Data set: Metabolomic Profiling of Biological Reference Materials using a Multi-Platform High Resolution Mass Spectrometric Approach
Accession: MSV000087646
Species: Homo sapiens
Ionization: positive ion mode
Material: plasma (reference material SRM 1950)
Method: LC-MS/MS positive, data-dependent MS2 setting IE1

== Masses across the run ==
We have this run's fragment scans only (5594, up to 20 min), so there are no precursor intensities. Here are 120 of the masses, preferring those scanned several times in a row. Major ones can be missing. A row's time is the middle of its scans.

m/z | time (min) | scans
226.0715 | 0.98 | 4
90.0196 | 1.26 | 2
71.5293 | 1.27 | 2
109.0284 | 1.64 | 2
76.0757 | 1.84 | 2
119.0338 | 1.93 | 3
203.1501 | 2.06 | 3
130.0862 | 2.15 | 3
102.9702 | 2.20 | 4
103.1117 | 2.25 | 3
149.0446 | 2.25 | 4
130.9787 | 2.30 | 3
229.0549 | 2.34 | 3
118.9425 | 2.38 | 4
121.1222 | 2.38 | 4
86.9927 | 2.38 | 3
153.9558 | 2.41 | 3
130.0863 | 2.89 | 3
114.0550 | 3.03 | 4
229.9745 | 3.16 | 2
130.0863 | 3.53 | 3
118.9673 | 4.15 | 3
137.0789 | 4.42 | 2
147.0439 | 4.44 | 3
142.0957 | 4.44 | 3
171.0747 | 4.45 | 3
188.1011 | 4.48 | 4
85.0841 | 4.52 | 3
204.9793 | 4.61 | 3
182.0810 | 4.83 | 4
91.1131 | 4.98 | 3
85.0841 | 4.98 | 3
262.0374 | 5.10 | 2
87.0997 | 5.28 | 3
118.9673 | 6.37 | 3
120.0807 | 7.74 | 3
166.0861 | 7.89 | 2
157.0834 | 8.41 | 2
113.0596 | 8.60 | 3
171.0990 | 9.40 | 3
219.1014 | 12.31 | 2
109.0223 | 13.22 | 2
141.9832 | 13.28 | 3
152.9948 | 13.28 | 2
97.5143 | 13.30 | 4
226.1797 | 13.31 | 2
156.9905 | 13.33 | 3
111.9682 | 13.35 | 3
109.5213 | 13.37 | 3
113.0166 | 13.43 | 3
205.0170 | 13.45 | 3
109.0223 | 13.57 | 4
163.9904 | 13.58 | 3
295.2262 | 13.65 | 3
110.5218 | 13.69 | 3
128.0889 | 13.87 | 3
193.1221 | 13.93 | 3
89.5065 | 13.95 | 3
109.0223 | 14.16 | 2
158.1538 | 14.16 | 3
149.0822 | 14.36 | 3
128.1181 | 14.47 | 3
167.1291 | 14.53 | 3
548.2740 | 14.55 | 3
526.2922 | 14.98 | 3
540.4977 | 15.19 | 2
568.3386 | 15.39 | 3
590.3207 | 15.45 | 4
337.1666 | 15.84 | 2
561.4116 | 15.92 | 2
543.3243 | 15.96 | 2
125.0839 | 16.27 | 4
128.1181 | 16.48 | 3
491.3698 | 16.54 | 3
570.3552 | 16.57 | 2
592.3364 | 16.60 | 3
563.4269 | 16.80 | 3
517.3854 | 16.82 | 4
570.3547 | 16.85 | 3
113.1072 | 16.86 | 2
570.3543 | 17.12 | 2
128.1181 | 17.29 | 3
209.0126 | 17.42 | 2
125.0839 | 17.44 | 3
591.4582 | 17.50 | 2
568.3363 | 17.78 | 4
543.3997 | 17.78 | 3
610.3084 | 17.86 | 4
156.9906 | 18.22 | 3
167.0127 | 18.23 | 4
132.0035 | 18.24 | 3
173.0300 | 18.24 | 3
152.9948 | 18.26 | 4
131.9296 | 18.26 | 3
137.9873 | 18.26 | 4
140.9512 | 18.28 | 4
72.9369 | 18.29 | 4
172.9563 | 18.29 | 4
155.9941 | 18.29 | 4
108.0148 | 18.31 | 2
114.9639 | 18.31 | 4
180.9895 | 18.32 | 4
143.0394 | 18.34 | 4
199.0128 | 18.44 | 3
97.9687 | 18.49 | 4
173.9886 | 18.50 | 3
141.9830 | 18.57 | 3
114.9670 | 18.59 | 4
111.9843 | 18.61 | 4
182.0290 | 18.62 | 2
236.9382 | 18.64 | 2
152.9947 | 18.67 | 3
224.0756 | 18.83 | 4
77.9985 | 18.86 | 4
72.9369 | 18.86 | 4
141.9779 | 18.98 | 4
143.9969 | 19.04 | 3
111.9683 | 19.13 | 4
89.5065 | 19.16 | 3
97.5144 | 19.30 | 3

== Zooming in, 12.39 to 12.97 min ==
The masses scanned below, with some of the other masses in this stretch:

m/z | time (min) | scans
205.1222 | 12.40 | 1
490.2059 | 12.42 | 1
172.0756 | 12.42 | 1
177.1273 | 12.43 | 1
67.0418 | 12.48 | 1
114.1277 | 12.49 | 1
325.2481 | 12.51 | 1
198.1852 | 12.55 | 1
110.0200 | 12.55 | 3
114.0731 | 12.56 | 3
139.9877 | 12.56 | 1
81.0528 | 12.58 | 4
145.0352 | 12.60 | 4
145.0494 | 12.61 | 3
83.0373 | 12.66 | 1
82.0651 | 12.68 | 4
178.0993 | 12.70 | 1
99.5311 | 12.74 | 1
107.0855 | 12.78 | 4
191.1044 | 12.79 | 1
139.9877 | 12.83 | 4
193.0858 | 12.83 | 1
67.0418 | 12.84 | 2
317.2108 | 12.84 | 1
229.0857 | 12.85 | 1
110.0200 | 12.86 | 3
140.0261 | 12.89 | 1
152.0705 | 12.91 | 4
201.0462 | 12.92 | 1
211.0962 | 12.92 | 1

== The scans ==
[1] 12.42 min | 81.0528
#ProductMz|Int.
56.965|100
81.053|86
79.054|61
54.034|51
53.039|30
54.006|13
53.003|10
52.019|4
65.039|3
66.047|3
Formula: undetermined. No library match.

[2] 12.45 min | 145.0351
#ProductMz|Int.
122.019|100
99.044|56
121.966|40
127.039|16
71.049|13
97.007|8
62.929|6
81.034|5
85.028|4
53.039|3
Fragments with one fitting formula: 99.044 C5H7O2+, 71.049 C4H7O+. Formula: undetermined. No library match.

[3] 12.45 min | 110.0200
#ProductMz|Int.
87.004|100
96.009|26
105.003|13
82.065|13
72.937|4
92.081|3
Likely inorganic or metal-containing ion.

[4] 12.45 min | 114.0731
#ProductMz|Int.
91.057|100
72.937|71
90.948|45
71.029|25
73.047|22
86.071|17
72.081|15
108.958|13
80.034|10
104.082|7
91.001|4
Formula: undetermined. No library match.

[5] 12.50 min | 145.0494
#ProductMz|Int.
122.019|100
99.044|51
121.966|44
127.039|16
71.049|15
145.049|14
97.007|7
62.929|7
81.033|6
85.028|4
Ion formula C6H9O4+; adduct and structure open. Much of the strong signal is not assigned to this ion.

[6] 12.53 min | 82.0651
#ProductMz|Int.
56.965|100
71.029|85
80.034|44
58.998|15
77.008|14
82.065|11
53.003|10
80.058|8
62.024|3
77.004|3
Ion formula C5H8N+; adduct and structure open. This ion alone may not settle the call. Much of the strong signal is not assigned to this ion.

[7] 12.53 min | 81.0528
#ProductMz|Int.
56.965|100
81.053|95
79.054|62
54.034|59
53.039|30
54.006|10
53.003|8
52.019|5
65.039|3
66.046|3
Formula: undetermined. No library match.

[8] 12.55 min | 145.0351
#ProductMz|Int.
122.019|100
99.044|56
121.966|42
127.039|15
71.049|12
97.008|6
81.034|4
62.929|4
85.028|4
Fragments with one fitting formula: 99.044 C5H7O2+, 71.049 C4H7O+. Formula: undetermined. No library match.

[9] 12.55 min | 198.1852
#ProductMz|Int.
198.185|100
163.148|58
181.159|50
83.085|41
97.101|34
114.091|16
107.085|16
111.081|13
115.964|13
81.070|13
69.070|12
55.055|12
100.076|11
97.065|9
Ion formula C12H24NO+; adduct and structure open.
Annotated peaks:
55.055 C4H7+ (loss of C8H17NO)
69.070 C5H9+ (loss of C7H15NO)
81.070 C6H9+ (loss of C6H15NO)
83.085 C6H11+ (loss of C6H13NO)
97.065 C6H9O+ (loss of C6H15N)
97.101 C7H13+ (loss of C5H11NO)
100.076 C5H10NO+ (loss of C7H14)
107.085 C8H11+
111.081 C7H11O+ (loss of C5H13N)
114.091 C6H12NO+ (loss of C6H12)
163.148 C12H19+ (loss of H2O + NH3)
181.159 C12H21O+ (loss of NH3)
198.185 C12H24NO+ (precursor)

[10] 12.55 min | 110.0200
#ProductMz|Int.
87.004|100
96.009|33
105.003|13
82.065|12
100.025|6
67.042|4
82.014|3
Likely inorganic or metal-containing ion.

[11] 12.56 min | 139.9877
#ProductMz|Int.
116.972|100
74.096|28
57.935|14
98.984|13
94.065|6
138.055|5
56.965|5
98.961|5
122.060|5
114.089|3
Likely inorganic or metal-containing ion.

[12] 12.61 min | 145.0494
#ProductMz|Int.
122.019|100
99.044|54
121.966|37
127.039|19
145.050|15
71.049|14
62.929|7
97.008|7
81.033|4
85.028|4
Ion formula C6H9O4+; adduct and structure open. Much of the strong signal is not assigned to this ion.

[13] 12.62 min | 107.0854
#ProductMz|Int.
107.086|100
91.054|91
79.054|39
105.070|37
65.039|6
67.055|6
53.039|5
Ion formula C8H11+; adduct and structure open.
Annotated peaks:
53.039 C4H5+ (loss of C4H6)
65.039 C5H5+ (loss of C3H6)
67.055 C5H7+ (loss of C3H4)
79.054 C6H7+ (loss of C2H4)
91.054 C7H7+ (loss of CH4)
107.086 C8H11+ (precursor)

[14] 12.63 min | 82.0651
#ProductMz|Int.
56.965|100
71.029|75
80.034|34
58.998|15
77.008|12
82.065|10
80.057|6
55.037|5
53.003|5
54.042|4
Ion formula C5H8N+; adduct and structure open. This ion alone may not settle the call. Much of the strong signal is not assigned to this ion.

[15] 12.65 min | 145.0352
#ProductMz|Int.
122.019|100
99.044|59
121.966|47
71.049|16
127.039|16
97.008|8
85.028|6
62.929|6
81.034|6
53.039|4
Fragments with one fitting formula: 99.044 C5H7O2+, 85.028 C4H5O2+, 71.049 C4H7O+. Formula: undetermined. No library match.

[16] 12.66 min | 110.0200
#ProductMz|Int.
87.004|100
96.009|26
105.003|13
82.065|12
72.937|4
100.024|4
Likely inorganic or metal-containing ion.

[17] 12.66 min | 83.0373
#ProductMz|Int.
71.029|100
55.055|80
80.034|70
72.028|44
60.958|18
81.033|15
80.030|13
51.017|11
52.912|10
Formula: undetermined. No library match.

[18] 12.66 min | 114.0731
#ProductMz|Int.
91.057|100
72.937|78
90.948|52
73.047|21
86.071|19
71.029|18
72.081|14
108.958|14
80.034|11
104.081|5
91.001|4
Formula: undetermined. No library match.

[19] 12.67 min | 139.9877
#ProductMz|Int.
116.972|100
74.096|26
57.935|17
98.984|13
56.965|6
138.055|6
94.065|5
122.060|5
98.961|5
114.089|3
Likely inorganic or metal-containing ion.

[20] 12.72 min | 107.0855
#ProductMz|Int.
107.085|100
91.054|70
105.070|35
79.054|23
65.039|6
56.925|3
Ion formula C8H11+; adduct and structure open. May be an in-source fragment.
Annotated peaks:
65.039 C5H5+ (loss of C3H6)
79.054 C6H7+ (loss of C2H4)
91.054 C7H7+ (loss of CH4)
107.085 C8H11+ (precursor)

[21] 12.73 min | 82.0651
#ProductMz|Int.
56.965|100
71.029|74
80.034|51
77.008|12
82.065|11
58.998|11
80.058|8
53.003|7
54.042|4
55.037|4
Ion formula C5H8N+; adduct and structure open. This ion alone may not settle the call. Much of the strong signal is not assigned to this ion.

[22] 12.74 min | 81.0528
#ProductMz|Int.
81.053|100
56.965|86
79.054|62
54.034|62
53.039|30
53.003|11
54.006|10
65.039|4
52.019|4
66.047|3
Formula: undetermined. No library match.

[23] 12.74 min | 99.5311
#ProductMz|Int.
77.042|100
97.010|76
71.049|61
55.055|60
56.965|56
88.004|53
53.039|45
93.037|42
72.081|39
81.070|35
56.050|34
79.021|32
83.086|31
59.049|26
Formula: undetermined. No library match.

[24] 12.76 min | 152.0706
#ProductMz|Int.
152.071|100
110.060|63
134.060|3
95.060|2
C8H10NO2+; most likely C8H9NO2 as [M+H]+. No structure assigned.
Annotated peaks:
110.060 C6H8NO+ (loss of C2H2O)
134.060 C8H8NO+ (loss of H2O)
152.071 C8H10NO2+ (precursor)
Chance of each structure for C8H9NO2 [M+H]+:
Acetaminophen, CC(=O)Nc1ccc(O)cc1 (0.47)
3-Acetamidophenol, CC(=O)Nc1cccc(O)c1 (0.12)
none of these (0.41)

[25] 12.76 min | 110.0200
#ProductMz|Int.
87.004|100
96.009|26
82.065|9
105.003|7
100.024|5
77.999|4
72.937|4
Likely inorganic or metal-containing ion.

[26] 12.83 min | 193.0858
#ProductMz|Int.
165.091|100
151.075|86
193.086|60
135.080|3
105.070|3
Ion formula C11H13O3+; adduct and structure open. Class: Phenylpropanoic acids.
Annotated peaks:
151.075 C9H11O2+ (loss of C2H2O)
165.091 C10H13O2+ (loss of CO)
193.086 C11H13O3+ (precursor)

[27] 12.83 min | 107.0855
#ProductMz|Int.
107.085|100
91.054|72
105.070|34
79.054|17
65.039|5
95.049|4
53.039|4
Ion formula C8H11+; adduct and structure open.
Annotated peaks:
53.039 C4H5+ (loss of C4H6)
65.039 C5H5+ (loss of C3H6)
79.054 C6H7+ (loss of C2H4)
91.054 C7H7+ (loss of CH4)
107.085 C8H11+ (precursor)

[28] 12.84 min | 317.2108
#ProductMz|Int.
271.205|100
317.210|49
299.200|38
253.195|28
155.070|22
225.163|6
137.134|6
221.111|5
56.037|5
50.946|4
Ion formula C20H29O3+; adduct and structure open.
Annotated peaks:
155.070 C8H11O3+ (loss of C12H18)
225.163 C17H21+ (loss of C3H8O3)
253.195 C19H25+ (loss of CH2O2 + H2O)
271.205 C19H27O+ (loss of CH2O2)
299.200 C20H27O2+ (loss of H2O)
317.210 C20H29O3+ (precursor)

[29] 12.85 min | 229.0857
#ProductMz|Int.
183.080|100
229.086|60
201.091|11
C14H13O3+; most likely C14H12O3 as [M+H]+. No structure assigned.
Annotated peaks:
183.080 C13H11O+ (loss of CH2O2)
201.091 C13H13O2+ (loss of CO)
229.086 C14H13O3+ (precursor)

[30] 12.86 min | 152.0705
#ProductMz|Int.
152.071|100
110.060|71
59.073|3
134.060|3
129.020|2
Ion formula C8H10NO2+; adduct and structure open.
Annotated peaks:
110.060 C6H8NO+ (loss of C2H2O)
134.060 C8H8NO+ (loss of H2O)
152.071 C8H10NO2+ (precursor)

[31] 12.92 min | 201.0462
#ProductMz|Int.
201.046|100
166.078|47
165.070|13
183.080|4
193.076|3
Ion formula C13H10Cl+; adduct and structure open.
Annotated peaks:
165.070 C13H9+ (loss of HCl)
166.078 C13H10+•
201.046 C13H10Cl+ (precursor)

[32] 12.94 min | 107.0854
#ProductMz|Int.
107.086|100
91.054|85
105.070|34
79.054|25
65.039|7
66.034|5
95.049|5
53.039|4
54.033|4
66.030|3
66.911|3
Ion formula C8H11+; adduct and structure open.
Annotated peaks:
53.039 C4H5+ (loss of C4H6)
65.039 C5H5+ (loss of C3H6)
79.054 C6H7+ (loss of C2H4)
91.054 C7H7+ (loss of CH4)
107.086 C8H11+ (precursor)

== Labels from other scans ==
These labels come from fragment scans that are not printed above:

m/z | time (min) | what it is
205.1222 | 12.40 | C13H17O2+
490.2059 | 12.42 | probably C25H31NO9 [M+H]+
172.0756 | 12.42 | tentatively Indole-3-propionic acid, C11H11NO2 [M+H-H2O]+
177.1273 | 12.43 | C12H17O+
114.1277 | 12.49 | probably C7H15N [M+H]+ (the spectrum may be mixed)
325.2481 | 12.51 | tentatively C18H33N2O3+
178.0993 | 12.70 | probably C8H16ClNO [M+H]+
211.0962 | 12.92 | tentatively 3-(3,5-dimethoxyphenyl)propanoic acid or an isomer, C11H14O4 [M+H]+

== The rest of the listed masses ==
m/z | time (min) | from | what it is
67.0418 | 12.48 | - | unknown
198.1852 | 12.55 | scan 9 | C12H24NO+
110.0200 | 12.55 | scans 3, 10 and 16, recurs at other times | probably an inorganic or metal-containing ion (perhaps background, or a peak's tail)
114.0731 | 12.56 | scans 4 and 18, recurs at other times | unknown (perhaps background, or a peak's tail)
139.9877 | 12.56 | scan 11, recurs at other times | probably an inorganic or metal-containing ion (perhaps background, or a peak's tail)
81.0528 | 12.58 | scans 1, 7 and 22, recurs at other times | unknown (perhaps background, or a peak's tail)
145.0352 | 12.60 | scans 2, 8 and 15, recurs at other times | unknown (perhaps background, or a peak's tail)
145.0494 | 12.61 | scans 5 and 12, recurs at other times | probably C6H9O4+ (the spectrum may be mixed) (perhaps background, or a peak's tail)
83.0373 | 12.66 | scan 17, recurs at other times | unknown (perhaps background, or a peak's tail)
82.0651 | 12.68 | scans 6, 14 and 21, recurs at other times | probably C5H8N+ (the spectrum may be mixed) (perhaps background, or a peak's tail)
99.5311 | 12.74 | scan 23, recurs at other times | unknown (perhaps background, or a peak's tail)
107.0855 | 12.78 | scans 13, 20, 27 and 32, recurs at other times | C8H11+ (perhaps background, or a peak's tail)
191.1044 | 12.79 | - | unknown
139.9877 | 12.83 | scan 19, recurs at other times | probably an inorganic or metal-containing ion (perhaps background, or a peak's tail)
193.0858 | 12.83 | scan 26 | C11H13O3+
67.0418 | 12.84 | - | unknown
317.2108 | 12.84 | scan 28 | C20H29O3+
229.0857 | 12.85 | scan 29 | probably C14H12O3 [M+H]+
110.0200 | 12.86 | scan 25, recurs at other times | probably an inorganic or metal-containing ion (perhaps background, or a peak's tail)
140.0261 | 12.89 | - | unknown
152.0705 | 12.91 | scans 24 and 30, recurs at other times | probably C8H9NO2 [M+H]+ (perhaps background, or a peak's tail)
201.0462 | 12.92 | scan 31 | C13H10Cl+